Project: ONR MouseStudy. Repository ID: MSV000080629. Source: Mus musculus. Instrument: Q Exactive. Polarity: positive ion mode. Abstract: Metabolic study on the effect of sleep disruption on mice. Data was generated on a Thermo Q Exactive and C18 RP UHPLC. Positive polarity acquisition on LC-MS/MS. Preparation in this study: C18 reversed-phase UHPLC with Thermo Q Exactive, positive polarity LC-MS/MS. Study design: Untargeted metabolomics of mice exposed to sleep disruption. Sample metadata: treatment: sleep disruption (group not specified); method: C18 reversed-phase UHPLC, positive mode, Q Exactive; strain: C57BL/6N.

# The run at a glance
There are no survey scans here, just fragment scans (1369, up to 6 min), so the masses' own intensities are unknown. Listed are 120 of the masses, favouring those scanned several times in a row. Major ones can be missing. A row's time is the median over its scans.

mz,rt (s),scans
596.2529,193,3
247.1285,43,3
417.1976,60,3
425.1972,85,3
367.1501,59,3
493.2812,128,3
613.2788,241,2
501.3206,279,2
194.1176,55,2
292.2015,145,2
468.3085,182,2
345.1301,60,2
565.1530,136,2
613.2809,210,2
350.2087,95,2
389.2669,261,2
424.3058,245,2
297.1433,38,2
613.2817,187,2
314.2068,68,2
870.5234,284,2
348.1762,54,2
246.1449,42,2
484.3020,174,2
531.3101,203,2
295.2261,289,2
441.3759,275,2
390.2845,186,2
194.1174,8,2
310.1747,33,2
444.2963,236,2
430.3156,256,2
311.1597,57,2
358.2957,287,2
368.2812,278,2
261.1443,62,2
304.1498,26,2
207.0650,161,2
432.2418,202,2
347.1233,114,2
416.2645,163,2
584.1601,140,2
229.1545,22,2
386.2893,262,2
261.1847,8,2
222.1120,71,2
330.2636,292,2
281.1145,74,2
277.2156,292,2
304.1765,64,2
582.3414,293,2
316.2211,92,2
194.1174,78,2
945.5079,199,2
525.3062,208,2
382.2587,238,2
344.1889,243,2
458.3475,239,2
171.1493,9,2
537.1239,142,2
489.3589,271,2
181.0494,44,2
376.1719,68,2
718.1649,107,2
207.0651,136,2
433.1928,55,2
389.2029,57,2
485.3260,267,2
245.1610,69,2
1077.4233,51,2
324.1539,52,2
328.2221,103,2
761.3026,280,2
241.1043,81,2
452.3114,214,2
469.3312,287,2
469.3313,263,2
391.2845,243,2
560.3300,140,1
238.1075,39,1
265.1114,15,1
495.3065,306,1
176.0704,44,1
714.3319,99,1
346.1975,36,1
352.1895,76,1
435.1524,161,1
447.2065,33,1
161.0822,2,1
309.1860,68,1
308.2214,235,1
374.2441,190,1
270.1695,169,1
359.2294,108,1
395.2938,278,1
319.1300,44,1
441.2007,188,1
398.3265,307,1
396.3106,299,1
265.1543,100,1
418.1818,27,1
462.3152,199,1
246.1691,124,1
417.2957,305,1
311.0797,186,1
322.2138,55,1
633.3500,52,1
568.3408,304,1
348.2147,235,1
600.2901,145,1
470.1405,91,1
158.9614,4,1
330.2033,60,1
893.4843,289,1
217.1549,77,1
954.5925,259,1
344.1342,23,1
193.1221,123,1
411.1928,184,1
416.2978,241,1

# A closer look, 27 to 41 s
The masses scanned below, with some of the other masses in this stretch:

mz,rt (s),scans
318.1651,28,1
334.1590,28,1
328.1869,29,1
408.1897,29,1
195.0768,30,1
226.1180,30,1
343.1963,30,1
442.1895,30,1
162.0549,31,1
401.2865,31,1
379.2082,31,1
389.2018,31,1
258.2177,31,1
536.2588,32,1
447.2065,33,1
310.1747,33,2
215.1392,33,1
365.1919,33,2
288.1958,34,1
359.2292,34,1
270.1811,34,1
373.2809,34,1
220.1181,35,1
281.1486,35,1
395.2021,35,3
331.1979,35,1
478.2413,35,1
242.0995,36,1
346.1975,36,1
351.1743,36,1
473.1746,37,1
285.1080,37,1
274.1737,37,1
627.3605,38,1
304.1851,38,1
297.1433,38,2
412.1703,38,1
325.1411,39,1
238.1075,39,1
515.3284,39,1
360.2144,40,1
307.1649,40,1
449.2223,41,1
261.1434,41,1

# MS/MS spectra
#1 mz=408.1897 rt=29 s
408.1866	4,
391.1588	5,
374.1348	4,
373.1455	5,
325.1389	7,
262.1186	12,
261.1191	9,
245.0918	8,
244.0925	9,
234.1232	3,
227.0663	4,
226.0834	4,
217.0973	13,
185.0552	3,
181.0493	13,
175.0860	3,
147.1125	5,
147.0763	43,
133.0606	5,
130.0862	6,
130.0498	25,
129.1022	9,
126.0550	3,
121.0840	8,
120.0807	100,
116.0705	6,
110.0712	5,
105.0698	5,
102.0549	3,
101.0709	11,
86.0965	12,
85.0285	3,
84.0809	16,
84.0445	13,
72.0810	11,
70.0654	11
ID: Likely Phe-Asn-Gln, NC(=O)CCC(NC(=O)C(CC(N)=O)NC(=O)C(N)Cc1ccccc1)C(=O)O or a close isomer (C18H25N5O6, [M+H]+). (p = 0.75). Class: Polypeptides.
Annotated peaks: 408.1866: C18H26N5O6+ (precursor); 391.1588: C18H23N4O6+ (NH3 lost); 325.1389: C15H21N2O6+ (C3H5N3 lost); 262.1186: C13H16N3O3+ (C5H10N2O3 lost); 261.1191: C9H17N4O5+ (C9H9NO lost); 245.0918: C13H13N2O3+ (C5H13N3O3 lost); 244.0925: C9H14N3O5+ (C9H12N2O lost); 227.0663: C9H11N2O5+ (C9H15N3O lost); 217.0973: C12H13N2O2+ (C6H13N3O4 lost); 181.0493: C9H9O4+; 147.1125: C6H15N2O2+; 147.0763: C5H11N2O3+; 133.0606: C4H9N2O3+; 130.0862: C6H12NO2+; 130.0498: C5H8NO3+; 129.1022: C6H13N2O+; 120.0807: C8H10N+; 116.0705: C5H10NO2+; 110.0712: C5H8N3+; 105.0698: C8H9+; 101.0709: C4H9N2O+; 86.0965: C5H12N+; 84.0809: C5H10N+; 84.0445: C4H6NO+; 72.0810: C4H10N+; 70.0654: C4H8N+

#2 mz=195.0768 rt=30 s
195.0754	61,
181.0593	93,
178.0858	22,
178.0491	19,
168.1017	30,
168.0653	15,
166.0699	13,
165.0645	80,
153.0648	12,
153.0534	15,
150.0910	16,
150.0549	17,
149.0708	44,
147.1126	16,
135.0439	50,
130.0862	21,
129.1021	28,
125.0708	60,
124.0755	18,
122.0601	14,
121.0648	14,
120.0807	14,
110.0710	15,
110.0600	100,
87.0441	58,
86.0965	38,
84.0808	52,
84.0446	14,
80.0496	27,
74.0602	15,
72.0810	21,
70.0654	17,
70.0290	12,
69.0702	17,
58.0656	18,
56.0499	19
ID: Likely formula C9H10N2O3 ([M+H]+, ion C9H11N2O3+). (p = 0.85).
Annotated peaks: 195.0754: C9H11N2O3+ (precursor); 178.0491: C9H8NO3+ (NH3 lost); 168.0653: C8H10NO3+ (HCN lost); 153.0648: C7H9N2O2+ (C2H2O lost); 150.0549: C8H8NO2+ (CH3NO lost); 149.0708: C8H9N2O+ (CH2O2 lost); 135.0439: C8H7O2+ (CH4N2O lost); 125.0708: C6H9N2O+ (C3H2O2 lost); 124.0755: C7H10NO+ (C2HNO2 lost); 122.0601: C7H8NO+ (C2H3NO2 lost); 121.0648: C8H9O+ (CH2N2O2 lost); 120.0807: C8H10N+ (CHNO3 lost); 110.0600: C6H8NO+ (C3H3NO2 lost); 87.0441: C4H7O2+ (C5H4N2O lost); 84.0446: C4H6NO+ (C5H5NO2 lost); 80.0496: C5H6N+ (C4H5NO3 lost); 74.0602: C3H8NO+ (C6H3NO2 lost); 70.0654: C4H8N+ (C5H3NO3 lost); 70.0290: C3H4NO+ (C6H7NO2 lost); 69.0702: C5H9+ (C4H2N2O3 lost); 58.0656: C3H8N+ (C6H3NO3 lost); 56.0499: C3H6N+ (C6H5NO3 lost)
Chance of each structure for C9H10N2O3 [M+H]+: 4-Aminohippuric acid, Nc1ccc(C(=O)NCC(=O)O)cc1: 17%; 2-amino-3-(4H-furo[3,2-b]pyrrol-6-yl)propanoic acid, NC(Cc1c[nH]c2ccoc12)C(=O)O: 3%; not listed: 80%

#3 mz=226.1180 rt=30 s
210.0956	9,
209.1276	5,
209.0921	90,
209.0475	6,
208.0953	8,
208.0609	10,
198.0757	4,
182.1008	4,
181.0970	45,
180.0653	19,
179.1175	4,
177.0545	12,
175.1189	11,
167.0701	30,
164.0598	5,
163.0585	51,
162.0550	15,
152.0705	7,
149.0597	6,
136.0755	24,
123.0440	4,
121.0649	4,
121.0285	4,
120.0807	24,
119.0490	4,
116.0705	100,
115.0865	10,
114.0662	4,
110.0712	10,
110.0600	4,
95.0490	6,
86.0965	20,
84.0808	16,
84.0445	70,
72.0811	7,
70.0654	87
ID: Likely formula C10H15N3O3 ([M+H]+, ion C10H16N3O3+). (p = 0.92). Class: Carboxylic acids and derivatives.
Annotated peaks: 209.0921: C10H13N2O3+ (NH3 lost); 181.0970: C9H13N2O2+ (CH3NO lost); 180.0653: C9H10NO3+ (CH6N2 lost); 167.0701: C9H11O3+ (CH5N3 lost); 162.0550: C9H8NO2+; 152.0705: C8H10NO2+ (C2H6N2O lost); 149.0597: C9H9O2+ (CH7N3O lost); 136.0755: C8H10NO+ (C2H6N2O2 lost); 121.0649: C8H9O+ (C2H7N3O2 lost); 121.0285: C7H5O2+ (C3H11N3O lost); 120.0807: C8H10N+ (C2H6N2O3 lost); 116.0705: C5H10NO2+ (C5H6N2O lost); 115.0865: C5H11N2O+ (C5H5NO2 lost); 114.0662: C4H8N3O+ (C6H8O2 lost); 110.0712: C5H8N3+ (C5H8O3 lost); 110.0600: C6H8NO+ (C4H8N2O2 lost); 95.0490: C6H7O+ (C4H9N3O2 lost); 86.0965: C5H12N+ (C5H4N2O3 lost); 84.0808: C5H10N+ (C5H6N2O3 lost); 84.0445: C4H6NO+ (C6H10N2O2 lost); 72.0811: C4H10N+ (C6H6N2O3 lost); 70.0654: C4H8N+ (C6H8N2O3 lost)
Chance of each structure for C10H15N3O3 [M+H]+: NC(=O)C1CCCN1C(=O)C1CCC(=O)N1: 36%; 5-oxo-N-(pyrrolidine-2-carbonyl)pyrrolidine-2-carboxamide, O=C1CCC(C(=O)NC(=O)C2CCCN2)N1: 30%; NC(=O)C1CCC(=O)N2CCCC2C(=O)N1: 5%; not listed: 29%

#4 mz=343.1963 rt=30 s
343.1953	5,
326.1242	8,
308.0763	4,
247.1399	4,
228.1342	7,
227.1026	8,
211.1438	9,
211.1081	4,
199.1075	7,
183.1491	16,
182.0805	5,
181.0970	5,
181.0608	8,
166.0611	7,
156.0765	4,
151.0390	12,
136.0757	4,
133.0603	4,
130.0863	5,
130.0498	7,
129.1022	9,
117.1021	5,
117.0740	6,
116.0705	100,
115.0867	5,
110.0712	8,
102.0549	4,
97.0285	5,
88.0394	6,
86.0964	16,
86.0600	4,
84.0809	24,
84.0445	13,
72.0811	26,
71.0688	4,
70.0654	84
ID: Likely formula C15H26N4O5 ([M+H]+, ion C15H27N4O5+). A better scan would help confirm this. (p = 0.90).
Annotated peaks: 343.1953: C15H27N4O5+ (precursor); 228.1342: C10H18N3O3+ (C5H9NO2 lost); 227.1026: C10H15N2O4+ (C5H12N2O lost); 211.1438: C11H19N2O2+ (C4H8N2O3 lost); 211.1081: C10H15N2O3+ (C5H12N2O2 lost); 199.1075: C9H15N2O3+ (C6H12N2O2 lost); 183.1491: C10H19N2O+ (C5H8N2O4 lost); 182.0805: C9H12NO3+ (C6H15N3O2 lost); 181.0970: C9H13N2O2+ (C6H14N2O3 lost); 181.0608: C8H9N2O3+ (C7H18N2O2 lost); 166.0611: C7H8N3O2+ (C8H19NO3 lost); 156.0765: C6H10N3O2+ (C9H17NO3 lost); 151.0390: C8H7O3+ (C7H20N4O2 lost); 130.0863: C6H12NO2+; 130.0498: C5H8NO3+; 129.1022: C6H13N2O+; 117.1021: C5H13N2O+; 116.0705: C5H10NO2+; 115.0867: C5H11N2O+; 110.0712: C5H8N3+; 97.0285: C5H5O2+; 88.0394: C3H6NO2+; 86.0964: C5H12N+; 86.0600: C4H8NO+; 84.0809: C5H10N+; 84.0445: C4H6NO+; 72.0811: C4H10N+; 70.0654: C4H8N+

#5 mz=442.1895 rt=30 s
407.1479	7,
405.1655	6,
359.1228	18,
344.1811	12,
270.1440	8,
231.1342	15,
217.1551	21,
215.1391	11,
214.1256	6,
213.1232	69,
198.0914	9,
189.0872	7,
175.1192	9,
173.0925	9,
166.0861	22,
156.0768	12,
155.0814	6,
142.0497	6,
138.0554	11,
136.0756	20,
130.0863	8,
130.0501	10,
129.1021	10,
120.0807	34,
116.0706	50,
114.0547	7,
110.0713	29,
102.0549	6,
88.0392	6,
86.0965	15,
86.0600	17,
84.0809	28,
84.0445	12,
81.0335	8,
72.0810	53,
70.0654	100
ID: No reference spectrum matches. Formula: undetermined. By mass alone: 142.0497 C6H8NO3+, 138.0554 C7H8NO2+, 130.0501 C5H8NO3+, 120.0807 C8H10N+, 116.0706 C5H10NO2+, 114.0547 C5H8NO2+, 102.0549 C4H8NO2+, 88.0392 C3H6NO2+, 86.0965 C5H12N+, 86.0600 C4H8NO+, 84.0809 C5H10N+, 84.0445 C4H6NO+, 72.0810 C4H10N+, 70.0654 C4H8N+. Commonly read as 120.0807 (phenylalanine immonium), 86.0965 (leucine or isoleucine immonium), 84.0809 (lysine or pipecolate immonium), though other structures fit.

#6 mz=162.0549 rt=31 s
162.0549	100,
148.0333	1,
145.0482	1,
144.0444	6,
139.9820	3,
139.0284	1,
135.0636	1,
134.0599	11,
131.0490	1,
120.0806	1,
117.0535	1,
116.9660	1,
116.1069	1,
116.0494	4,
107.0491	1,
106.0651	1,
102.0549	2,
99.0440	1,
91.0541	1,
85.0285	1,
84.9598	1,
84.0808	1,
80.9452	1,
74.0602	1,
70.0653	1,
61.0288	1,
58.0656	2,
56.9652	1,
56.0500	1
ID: Ion formula C9H8NO2+; adduct and structure open. (p = 1.00).
Annotated peaks: 162.0549: C9H8NO2+ (precursor); 144.0444: C9H6NO+ (H2O lost); 134.0599: C8H8NO+ (CO lost); 116.0494: C8H6N+ (CH2O2 lost); 107.0491: C7H7O+ (C2HNO lost); 106.0651: C7H8N+ (C2O2 lost); 91.0541: C7H7+ (C2HNO2 lost); 85.0285: C4H5O2+ (C5H3N lost)

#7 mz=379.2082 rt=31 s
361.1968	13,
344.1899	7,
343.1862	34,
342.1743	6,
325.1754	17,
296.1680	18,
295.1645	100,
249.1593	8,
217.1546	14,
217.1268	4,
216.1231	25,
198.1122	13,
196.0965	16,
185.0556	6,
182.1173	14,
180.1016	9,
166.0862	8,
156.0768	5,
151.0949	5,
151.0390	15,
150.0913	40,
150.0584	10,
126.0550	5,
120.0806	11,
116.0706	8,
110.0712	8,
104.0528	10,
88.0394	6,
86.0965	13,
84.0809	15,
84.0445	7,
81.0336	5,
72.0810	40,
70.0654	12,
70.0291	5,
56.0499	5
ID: Likely formula C16H30N2O8 ([M+H]+, ion C16H31N2O8+). (p = 0.96). Class: Carboxylic acids and derivatives.
Annotated peaks: 361.1968: C16H29N2O7+ (H2O lost); 343.1862: C16H27N2O6+ (2 H2O lost); 325.1754: C16H25N2O5+ (3 H2O lost); 295.1645: C15H23N2O4+; 249.1593: C14H21N2O2+; 217.1546: C10H21N2O3+ (C6H10O5 lost); 216.1231: C10H18NO4+ (C6H13NO4 lost); 198.1122: C10H16NO3+ (C6H15NO5 lost); 196.0965: C10H14NO3+; 185.0556: C7H9N2O4+; 182.1173: C10H16NO2+ (C6H15NO6 lost); 180.1016: C10H14NO2+; 166.0862: C9H12NO2+; 151.0390: C8H7O3+; 150.0913: C9H12NO+; 126.0550: C6H8NO2+; 120.0806: C8H10N+; 116.0706: C5H10NO2+; 88.0394: C3H6NO2+; 86.0965: C5H12N+; 84.0809: C5H10N+; 84.0445: C4H6NO+; 81.0336: C5H5O+; 72.0810: C4H10N+; 70.0654: C4H8N+; 70.0291: C3H4NO+; 56.0499: C3H6N+
Chance of each structure for C16H30N2O8 [M+H]+: CC(C)C(NC(=O)C(NCC(=O)C(O)C(O)C(O)CO)C(C)C)C(=O)O (in silico): 12%; CC(C)C(NC(=O)C(NCC1(O)OC(CO)C(O)C1O)C(C)C)C(=O)O (in silico): 4%; not listed: 84%

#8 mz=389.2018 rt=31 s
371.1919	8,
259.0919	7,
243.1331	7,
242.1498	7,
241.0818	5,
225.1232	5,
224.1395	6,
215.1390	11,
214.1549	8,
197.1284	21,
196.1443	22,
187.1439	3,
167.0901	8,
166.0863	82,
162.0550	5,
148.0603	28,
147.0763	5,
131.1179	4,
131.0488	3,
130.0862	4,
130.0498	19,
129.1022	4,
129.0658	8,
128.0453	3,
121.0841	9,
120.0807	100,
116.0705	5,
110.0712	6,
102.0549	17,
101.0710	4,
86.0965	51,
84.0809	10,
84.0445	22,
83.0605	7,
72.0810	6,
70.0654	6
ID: [M+H]+ of C16H28N4O7; a weak lead is Leu-Glu-Gln, CC(C)CC(N)C(=O)NC(CCC(=O)O)C(=O)NC(CCC(N)=O)C(=O)O or something close to it. (p = 0.51). Class: Polypeptides.
Annotated peaks: 371.1919: C16H27N4O6+ (H2O lost); 259.0919: C10H15N2O6+ (C6H14N2O lost); 243.1331: C11H19N2O4+ (C5H10N2O3 lost); 242.1498: C11H20N3O3+ (C5H9NO4 lost); 241.0818: C10H13N2O5+ (C6H16N2O2 lost); 225.1232: C11H17N2O3+ (C5H12N2O4 lost); 224.1395: C11H18N3O2+ (C5H11NO5 lost); 215.1390: C10H19N2O3+ (C6H10N2O4 lost); 214.1549: C10H20N3O2+ (C6H9NO5 lost); 197.1284: C10H17N2O2+ (C6H12N2O5 lost); 196.1443: C10H18N3O+ (C6H11NO6 lost); 166.0863: C9H12NO2+; 162.0550: C9H8NO2+; 148.0603: C5H10NO4+; 147.0763: C5H11N2O3+; 130.0498: C5H8NO3+; 129.0658: C5H9N2O2+; 120.0807: C8H10N+; 116.0705: C5H10NO2+; 110.0712: C5H8N3+; 102.0549: C4H8NO2+; 86.0965: C5H12N+; 84.0809: C5H10N+; 84.0445: C4H6NO+; 83.0605: C4H7N2+; 72.0810: C4H10N+; 70.0654: C4H8N+

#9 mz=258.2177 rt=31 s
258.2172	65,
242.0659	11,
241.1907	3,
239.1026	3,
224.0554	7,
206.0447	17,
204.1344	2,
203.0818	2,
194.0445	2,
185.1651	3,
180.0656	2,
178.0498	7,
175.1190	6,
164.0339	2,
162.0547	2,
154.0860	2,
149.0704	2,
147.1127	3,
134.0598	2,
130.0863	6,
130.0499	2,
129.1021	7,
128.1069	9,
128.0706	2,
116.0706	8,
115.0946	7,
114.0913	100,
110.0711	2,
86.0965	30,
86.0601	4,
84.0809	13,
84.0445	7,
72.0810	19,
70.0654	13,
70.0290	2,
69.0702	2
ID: Likely formula C13H27N3O2 ([M+H]+, ion C13H28N3O2+). (p = 0.83).
Annotated peaks: 258.2172: C13H28N3O2+ (precursor); 130.0863: C6H12NO2+ (C7H16N2 lost); 129.1021: C6H13N2O+ (C7H15NO lost); 128.1069: C7H14NO+ (C6H14N2O lost); 116.0706: C5H10NO2+ (C8H18N2 lost); 114.0913: C6H12NO+ (C7H16N2O lost); 86.0965: C5H12N+ (C8H16N2O2 lost); 86.0601: C4H8NO+ (C9H20N2O lost); 84.0809: C5H10N+ (C8H18N2O2 lost); 84.0445: C4H6NO+ (C9H22N2O lost); 72.0810: C4H10N+ (C9H18N2O2 lost); 70.0654: C4H8N+ (C9H20N2O2 lost)
Chance of each structure for C13H27N3O2 [M+H]+: N-[4-[3-(propanoylamino)propylamino]butyl]propanamide, CCC(=O)NCCCCNCCCNC(=O)CC: 25%; CCCC(=O)NCCCNCCCCNC(C)=O (in silico): 3%; not listed: 72%

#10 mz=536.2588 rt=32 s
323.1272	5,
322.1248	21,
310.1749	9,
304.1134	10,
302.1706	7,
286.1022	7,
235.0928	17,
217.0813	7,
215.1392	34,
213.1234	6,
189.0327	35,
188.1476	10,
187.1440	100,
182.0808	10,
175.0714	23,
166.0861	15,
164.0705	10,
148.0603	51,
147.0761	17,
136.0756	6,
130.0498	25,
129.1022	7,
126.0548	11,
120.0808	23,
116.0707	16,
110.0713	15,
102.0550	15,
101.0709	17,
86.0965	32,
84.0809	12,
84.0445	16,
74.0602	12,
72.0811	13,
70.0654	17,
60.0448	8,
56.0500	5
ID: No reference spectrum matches. Formula: undetermined. By mass alone: 147.0761 C5H11N2O3+, 130.0498 C5H8NO3+, 120.0808 C8H10N+, 116.0707 C5H10NO2+, 102.0550 C4H8NO2+, 101.0709 C4H9N2O+, 86.0965 C5H12N+, 84.0809 C5H10N+, 84.0445 C4H6NO+, 74.0602 C3H8NO+, 72.0811 C4H10N+, 70.0654 C4H8N+, 60.0448 C2H6NO+, 56.0500 C3H6N+. Commonly read as 120.0808 (phenylalanine immonium), 86.0965 (leucine or isoleucine immonium), 84.0445 (glutamate or glutamine fragment), though other structures fit.

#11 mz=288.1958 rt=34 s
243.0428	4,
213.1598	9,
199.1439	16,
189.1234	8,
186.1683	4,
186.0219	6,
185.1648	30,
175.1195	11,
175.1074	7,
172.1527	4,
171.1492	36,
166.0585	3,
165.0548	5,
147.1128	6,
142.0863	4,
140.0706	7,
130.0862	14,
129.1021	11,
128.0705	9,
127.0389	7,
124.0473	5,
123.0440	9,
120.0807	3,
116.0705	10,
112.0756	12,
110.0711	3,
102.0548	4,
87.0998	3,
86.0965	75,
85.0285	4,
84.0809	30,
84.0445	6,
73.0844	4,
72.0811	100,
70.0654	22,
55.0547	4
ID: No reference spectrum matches. Formula: undetermined. By mass alone: 116.0705 C5H10NO2+, 86.0965 C5H12N+, 84.0809 C5H10N+, 84.0445 C4H6NO+, 72.0811 C4H10N+, 70.0654 C4H8N+. Commonly read as 86.0965 (leucine or isoleucine immonium), 84.0809 (lysine or pipecolate immonium), 70.0654 (proline immonium), though other structures fit.

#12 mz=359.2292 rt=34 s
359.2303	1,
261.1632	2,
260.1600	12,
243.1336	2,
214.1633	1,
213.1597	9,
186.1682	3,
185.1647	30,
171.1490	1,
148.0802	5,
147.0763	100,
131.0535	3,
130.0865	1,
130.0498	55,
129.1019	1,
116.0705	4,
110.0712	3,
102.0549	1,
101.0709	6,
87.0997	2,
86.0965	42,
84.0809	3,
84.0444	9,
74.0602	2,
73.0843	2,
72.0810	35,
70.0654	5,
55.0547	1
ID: Likely formula C16H30N4O5 ([M+H]+, ion C16H31N4O5+). (p = 0.99). Class: Polypeptides.
Annotated peaks: 359.2303: C16H31N4O5+ (precursor); 260.1600: C11H22N3O4+ (C5H9NO lost); 213.1597: C11H21N2O2+ (C5H10N2O3 lost); 185.1647: C10H21N2O+ (C6H10N2O4 lost); 147.0763: C5H11N2O3+; 130.0498: C5H8NO3+; 116.0705: C5H10NO2+; 101.0709: C4H9N2O+; 86.0965: C5H12N+; 84.0444: C4H6NO+; 72.0810: C4H10N+; 70.0654: C4H8N+
Chance of each structure for C16H30N4O5 [M+H]+: Val-Leu-Gln, CC(C)CC(NC(=O)C(N)C(C)C)C(=O)NC(CCC(N)=O)C(=O)O: 21%; Val-Ile-Gln, CCC(C)C(NC(=O)C(N)C(C)C)C(=O)NC(CCC(N)=O)C(=O)O: 12%; not listed: 67%

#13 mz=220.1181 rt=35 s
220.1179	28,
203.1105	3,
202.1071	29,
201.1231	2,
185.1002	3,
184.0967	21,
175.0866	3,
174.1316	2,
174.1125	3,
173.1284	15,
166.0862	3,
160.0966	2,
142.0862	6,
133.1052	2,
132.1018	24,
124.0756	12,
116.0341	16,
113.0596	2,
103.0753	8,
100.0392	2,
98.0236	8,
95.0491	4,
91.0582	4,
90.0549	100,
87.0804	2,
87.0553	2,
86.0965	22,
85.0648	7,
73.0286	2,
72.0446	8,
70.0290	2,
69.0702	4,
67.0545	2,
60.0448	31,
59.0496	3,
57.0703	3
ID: Level 3: C9H17NO5 | [M+H]+ | pantothenic acid or isomer | CC(C)(CO)C(O)C(=O)NCCC(=O)O. Compound class: Organooxygen compounds.
Annotated peaks: 220.1179: C9H18NO5+ (precursor); 202.1071: C9H16NO4+ (H2O lost); 184.0967: C9H14NO3+ (2 H2O lost); 174.1125: C8H16NO3+ (CH2O2 lost); 166.0862: C9H12NO2+ (3 H2O lost); 160.0966: C7H14NO3+ (C2H4O2 lost); 142.0862: C7H12NO2+ (C2H6O3 lost); 124.0756: C7H10NO+; 116.0341: C4H6NO3+ (C5H12O2 lost); 113.0596: C6H9O2+ (C3H9NO3 lost); 103.0753: C5H11O2+ (C4H7NO3 lost); 100.0392: C4H6NO2+ (C5H12O3 lost); 98.0236: C4H4NO2+; 95.0491: C6H7O+; 90.0549: C3H8NO2+ (C6H10O3 lost); 87.0804: C5H11O+ (C4H7NO4 lost); 86.0965: C5H12N+ (C4H6O5 lost); 85.0648: C5H9O+ (C4H9NO4 lost); 73.0286: C3H5O2+ (C6H13NO3 lost); 72.0446: C3H6NO+ (C6H12O4 lost); 70.0290: C3H4NO+ (C6H14O4 lost); 69.0702: C5H9+ (C4H9NO5 lost); 67.0545: C5H7+ (C4H11NO5 lost); 59.0496: C3H7O+ (C6H11NO4 lost); 57.0703: C4H9+ (C5H9NO5 lost)

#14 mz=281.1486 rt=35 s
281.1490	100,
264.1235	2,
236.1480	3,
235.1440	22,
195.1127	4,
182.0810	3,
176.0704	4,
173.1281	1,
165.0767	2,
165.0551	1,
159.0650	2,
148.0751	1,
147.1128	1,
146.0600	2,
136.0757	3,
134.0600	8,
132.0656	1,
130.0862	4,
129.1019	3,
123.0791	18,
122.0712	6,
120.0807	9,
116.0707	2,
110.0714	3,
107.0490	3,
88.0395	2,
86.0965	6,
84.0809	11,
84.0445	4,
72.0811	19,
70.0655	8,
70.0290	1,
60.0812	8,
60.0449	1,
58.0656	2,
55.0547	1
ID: Ion formula C14H21N2O4+; adduct and structure open. (p = 0.98). Class: Carboxylic acids and derivatives.
Annotated peaks: 281.1490: C14H21N2O4+ (precursor); 264.1235: C14H18NO4+ (NH3 lost); 235.1440: C13H19N2O2+ (CH2O2 lost); 195.1127: C10H15N2O2+ (C4H6O2 lost); 182.0810: C9H12NO3+ (C5H9NO lost); 176.0704: C10H10NO2+ (C4H11NO2 lost); 173.1281: C8H17N2O2+ (C6H4O2 lost); 165.0551: C9H9O3+ (C5H12N2O lost); 159.0650: C7H11O4+ (C7H10N2 lost); 148.0751: C9H10NO+ (C5H11NO3 lost); 147.1128: C6H15N2O2+ (C8H6O2 lost); 146.0600: C9H8NO+ (C5H13NO3 lost); 136.0757: C8H10NO+ (C6H11NO3 lost); 134.0600: C8H8NO+ (C6H13NO3 lost); 132.0656: C5H10NO3+ (C9H11NO lost); 130.0862: C6H12NO2+ (C8H9NO2 lost); 129.1019: C6H13N2O+ (C8H8O3 lost); 120.0807: C8H10N+ (C6H11NO4 lost); 116.0707: C5H10NO2+ (C9H11NO2 lost); 107.0490: C7H7O+ (C7H14N2O3 lost); 88.0395: C3H6NO2+ (C11H15NO2 lost); 86.0965: C5H12N+ (C9H9NO4 lost); 84.0809: C5H10N+ (C9H11NO4 lost); 84.0445: C4H6NO+ (C10H15NO3 lost); 72.0811: C4H10N+; 70.0655: C4H8N+; 70.0290: C3H4NO+; 60.0812: C3H10N+; 60.0449: C2H6NO+; 58.0656: C3H8N+; 55.0547: C4H7+

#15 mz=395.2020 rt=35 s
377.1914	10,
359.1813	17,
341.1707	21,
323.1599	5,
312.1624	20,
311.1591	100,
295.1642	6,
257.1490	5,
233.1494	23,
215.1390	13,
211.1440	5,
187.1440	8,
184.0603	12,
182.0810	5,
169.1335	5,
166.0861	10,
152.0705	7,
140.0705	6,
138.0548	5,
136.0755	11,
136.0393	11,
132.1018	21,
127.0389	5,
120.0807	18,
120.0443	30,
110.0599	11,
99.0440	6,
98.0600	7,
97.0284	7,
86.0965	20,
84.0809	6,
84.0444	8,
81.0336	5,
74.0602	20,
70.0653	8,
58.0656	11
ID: Likely formula C16H30N2O9 ([M+H]+, ion C16H31N2O9+). (p = 0.85). Class: Carboxylic acids and derivatives.
Annotated peaks: 377.1914: C16H29N2O8+ (H2O lost); 359.1813: C16H27N2O7+ (2 H2O lost); 341.1707: C16H25N2O6+ (3 H2O lost); 323.1599: C16H23N2O5+; 311.1591: C15H23N2O5+; 295.1642: C15H23N2O4+; 257.1490: C12H21N2O4+ (C4H10O5 lost); 233.1494: C10H21N2O4+ (C6H10O5 lost); 215.1390: C10H19N2O3+ (C6H12O6 lost); 211.1440: C11H19N2O2+ (C5H12O7 lost); 187.1440: C9H19N2O2+; 184.0603: C8H10NO4+; 182.0810: C9H12NO3+; 169.1335: C9H17N2O+; 166.0861: C9H12NO2+; 152.0705: C8H10NO2+; 140.0705: C7H10NO2+; 138.0548: C7H8NO2+; 136.0755: C8H10NO+; 136.0393: C7H6NO2+; 132.1018: C6H14NO2+; 127.0389: C6H7O3+; 120.0807: C8H10N+; 120.0443: C7H6NO+; 110.0599: C6H8NO+; 99.0440: C5H7O2+; 98.0600: C5H8NO+; 97.0284: C5H5O2+; 86.0965: C5H12N+; 84.0809: C5H10N+; 84.0444: C4H6NO+; 81.0336: C5H5O+; 74.0602: C3H8NO+; 70.0653: C4H8N+; 58.0656: C3H8N+

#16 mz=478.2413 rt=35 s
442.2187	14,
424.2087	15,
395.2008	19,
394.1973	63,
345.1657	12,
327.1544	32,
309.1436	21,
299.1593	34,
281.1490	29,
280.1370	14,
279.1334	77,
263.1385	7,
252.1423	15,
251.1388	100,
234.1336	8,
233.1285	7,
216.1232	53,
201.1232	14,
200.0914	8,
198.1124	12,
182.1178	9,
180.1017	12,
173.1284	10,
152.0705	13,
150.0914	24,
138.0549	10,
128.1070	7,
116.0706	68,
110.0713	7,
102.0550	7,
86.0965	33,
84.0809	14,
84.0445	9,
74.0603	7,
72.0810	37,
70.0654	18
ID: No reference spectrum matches. Formula: undetermined. Neutral losses: 2 H2O to 442.2187, 3 H2O to 424.2087. By mass alone: 116.0706 C5H10NO2+, 102.0550 C4H8NO2+, 86.0965 C5H12N+, 84.0809 C5H10N+, 84.0445 C4H6NO+, 74.0603 C3H8NO+, 72.0810 C4H10N+, 70.0654 C4H8N+. Commonly read as 86.0965 (leucine or isoleucine immonium), 70.0654 (proline immonium), though other structures fit.

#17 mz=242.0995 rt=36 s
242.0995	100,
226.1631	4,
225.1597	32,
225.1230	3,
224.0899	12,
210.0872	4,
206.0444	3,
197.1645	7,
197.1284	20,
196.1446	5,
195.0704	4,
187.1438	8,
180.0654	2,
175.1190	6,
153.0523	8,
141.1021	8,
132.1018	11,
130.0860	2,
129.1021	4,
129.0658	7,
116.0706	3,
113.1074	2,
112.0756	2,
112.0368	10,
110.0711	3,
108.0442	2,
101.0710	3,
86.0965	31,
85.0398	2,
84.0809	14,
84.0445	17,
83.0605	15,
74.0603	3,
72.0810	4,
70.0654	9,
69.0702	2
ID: Appears at about the same time as scan 13, and together they fit one molecule, C9H17NO5, as [M+H]+ there and [M+Na]+ here. The ion is then C9H17NNaO5+.

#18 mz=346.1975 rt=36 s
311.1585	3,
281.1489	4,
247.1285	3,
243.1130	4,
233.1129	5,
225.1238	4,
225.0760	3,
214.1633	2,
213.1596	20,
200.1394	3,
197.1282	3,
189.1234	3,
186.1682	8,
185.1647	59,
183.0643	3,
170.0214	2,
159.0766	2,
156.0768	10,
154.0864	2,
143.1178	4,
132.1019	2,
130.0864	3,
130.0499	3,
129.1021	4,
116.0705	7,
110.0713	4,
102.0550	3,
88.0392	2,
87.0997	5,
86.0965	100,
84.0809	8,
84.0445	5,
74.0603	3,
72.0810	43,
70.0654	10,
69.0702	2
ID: Likely formula C15H27N3O6 ([M+H]+, ion C15H28N3O6+). (p = 0.96). Class: Polypeptides.
Annotated peaks: 233.1129: C9H17N2O5+ (C6H11NO lost); 213.1596: C11H21N2O2+ (C4H7NO4 lost); 185.1647: C10H21N2O+ (C5H7NO5 lost); 156.0768: C6H10N3O2+ (C9H18O4 lost); 116.0705: C5H10NO2+; 110.0713: C5H8N3+; 86.0965: C5H12N+; 84.0809: C5H10N+; 84.0445: C4H6NO+; 72.0810: C4H10N+; 70.0654: C4H8N+
Chance of each structure for C15H27N3O6 [M+H]+: Val-Leu-Asp, CC(C)CC(NC(=O)C(N)C(C)C)C(=O)NC(CC(=O)O)C(=O)O: 11%; Val-Ile-Asp, CCC(C)C(NC(=O)C(N)C(C)C)C(=O)NC(CC(=O)O)C(=O)O: 5%; Leu-Val-Asp, CC(C)CC(N)C(=O)NC(C(=O)NC(CC(=O)O)C(=O)O)C(C)C: 3%; not listed: 81%

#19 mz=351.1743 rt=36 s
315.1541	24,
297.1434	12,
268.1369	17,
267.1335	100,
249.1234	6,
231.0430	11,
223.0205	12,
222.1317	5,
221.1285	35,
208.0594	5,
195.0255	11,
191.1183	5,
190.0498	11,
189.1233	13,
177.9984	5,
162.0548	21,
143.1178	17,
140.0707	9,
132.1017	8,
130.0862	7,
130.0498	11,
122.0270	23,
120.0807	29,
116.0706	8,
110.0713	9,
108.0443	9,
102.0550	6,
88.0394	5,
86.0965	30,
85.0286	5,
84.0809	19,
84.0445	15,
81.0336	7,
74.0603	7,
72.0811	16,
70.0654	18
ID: Tentative composition C14H27N2O8+. (p = 0.69).
Annotated peaks: 315.1541: C14H23N2O6+ (2 H2O lost); 297.1434: C14H21N2O5+ (3 H2O lost); 267.1335: C13H19N2O4+; 249.1234: C13H17N2O3+; 223.0205: C5H7N2O8+ (C9H20 lost); 221.1285: C12H17N2O2+; 195.0255: C4H7N2O7+ (C10H20O lost); 191.1183: C11H15N2O+; 190.0498: C10H8NO3+; 189.1233: C8H17N2O3+ (C6H10O5 lost); 177.9984: C4H4NO7+ (C10H23NO lost); 162.0548: C9H8NO2+; 143.1178: C7H15N2O+; 140.0707: C7H10NO2+; 132.1017: C6H14NO2+; 130.0862: C6H12NO2+; 130.0498: C5H8NO3+; 120.0807: C8H10N+; 116.0706: C5H10NO2+; 108.0443: C6H6NO+; 102.0550: C4H8NO2+; 88.0394: C3H6NO2+; 86.0965: C5H12N+; 85.0286: C4H5O2+; 84.0809: C5H10N+; 84.0445: C4H6NO+; 81.0336: C5H5O+; 74.0603: C3H8NO+; 72.0811: C4H10N+; 70.0654: C4H8N+

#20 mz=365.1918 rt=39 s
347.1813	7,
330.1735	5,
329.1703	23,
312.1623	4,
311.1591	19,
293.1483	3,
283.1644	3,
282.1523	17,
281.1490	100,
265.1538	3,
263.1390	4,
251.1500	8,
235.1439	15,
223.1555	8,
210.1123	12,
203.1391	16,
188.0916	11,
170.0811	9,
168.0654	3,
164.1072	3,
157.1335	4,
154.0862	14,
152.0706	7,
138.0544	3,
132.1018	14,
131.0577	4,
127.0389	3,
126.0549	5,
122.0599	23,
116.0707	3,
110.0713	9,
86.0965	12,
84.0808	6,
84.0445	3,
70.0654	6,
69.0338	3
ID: Likely formula C15H28N2O8 ([M+H]+, ion C15H29N2O8+). (p = 0.95). Class: Carboxylic acids and derivatives.
Annotated peaks: 347.1813: C15H27N2O7+ (H2O lost); 329.1703: C15H25N2O6+ (2 H2O lost); 311.1591: C15H23N2O5+ (3 H2O lost); 281.1490: C14H21N2O4+; 251.1500: C11H23O6+ (C4H6N2O2 lost); 235.1439: C13H19N2O2+; 203.1391: C9H19N2O3+ (C6H10O5 lost); 188.0916: C8H14NO4+ (C7H15NO4 lost); 170.0811: C8H12NO3+ (C7H17NO5 lost); 154.0862: C8H12NO2+; 152.0706: C8H10NO2+; 132.1018: C6H14NO2+; 126.0549: C6H8NO2+; 122.0599: C7H8NO+; 86.0965: C5H12N+; 84.0808: C5H10N+; 70.0654: C4H8N+

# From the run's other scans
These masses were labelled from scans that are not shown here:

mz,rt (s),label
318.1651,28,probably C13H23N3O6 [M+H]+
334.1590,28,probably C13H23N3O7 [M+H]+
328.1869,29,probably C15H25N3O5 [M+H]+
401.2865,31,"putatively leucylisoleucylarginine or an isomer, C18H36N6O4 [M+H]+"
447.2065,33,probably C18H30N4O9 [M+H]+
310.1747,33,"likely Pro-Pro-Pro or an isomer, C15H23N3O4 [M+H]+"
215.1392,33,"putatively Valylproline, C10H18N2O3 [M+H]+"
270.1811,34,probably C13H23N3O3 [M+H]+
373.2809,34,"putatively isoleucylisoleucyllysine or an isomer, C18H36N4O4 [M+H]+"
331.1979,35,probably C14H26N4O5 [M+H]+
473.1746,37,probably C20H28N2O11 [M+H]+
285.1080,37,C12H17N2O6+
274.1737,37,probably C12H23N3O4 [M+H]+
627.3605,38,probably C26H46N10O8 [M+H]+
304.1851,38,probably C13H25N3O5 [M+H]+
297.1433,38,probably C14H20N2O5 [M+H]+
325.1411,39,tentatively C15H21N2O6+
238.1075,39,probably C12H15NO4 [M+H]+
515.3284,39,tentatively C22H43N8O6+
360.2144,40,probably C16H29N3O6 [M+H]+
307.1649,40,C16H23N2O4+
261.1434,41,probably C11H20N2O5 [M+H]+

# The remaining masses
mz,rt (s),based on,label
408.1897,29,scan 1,"likely Phe-Asn-Gln or an isomer, C18H25N5O6 [M+H]+"
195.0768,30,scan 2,probably C9H10N2O3 [M+H]+
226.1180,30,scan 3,probably C10H15N3O3 [M+H]+
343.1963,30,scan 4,probably C15H26N4O5 [M+H]+
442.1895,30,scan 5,unknown
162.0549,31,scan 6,C9H8NO2+
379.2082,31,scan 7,probably C16H30N2O8 [M+H]+
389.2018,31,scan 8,"tentatively Leu-Glu-Gln or an isomer, C16H28N4O7 [M+H]+"
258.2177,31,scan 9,probably C13H27N3O2 [M+H]+
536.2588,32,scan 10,unknown
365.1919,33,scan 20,probably C15H28N2O8 [M+H]+
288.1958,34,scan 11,unknown
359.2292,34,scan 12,probably C16H30N4O5 [M+H]+
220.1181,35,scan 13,"tentatively pantothenic acid or an isomer, C9H17NO5 [M+H]+"
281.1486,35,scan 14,C14H21N2O4+
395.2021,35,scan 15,probably C16H30N2O9 [M+H]+
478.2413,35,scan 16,unknown
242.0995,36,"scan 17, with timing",probably [M+Na]+ of the molecule that gives 220.1181 (tentatively pantothenic acid or an isomer)
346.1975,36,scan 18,probably C15H27N3O6 [M+H]+
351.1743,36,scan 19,tentatively C14H27N2O8+
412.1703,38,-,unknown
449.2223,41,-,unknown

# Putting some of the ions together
- At 35 s, 2 masses probably come from one molecule, tentatively pantothenic acid or an isomer (C9H17NO5): 220.1181 [M+H]+ and 242.0995 [M+Na]+.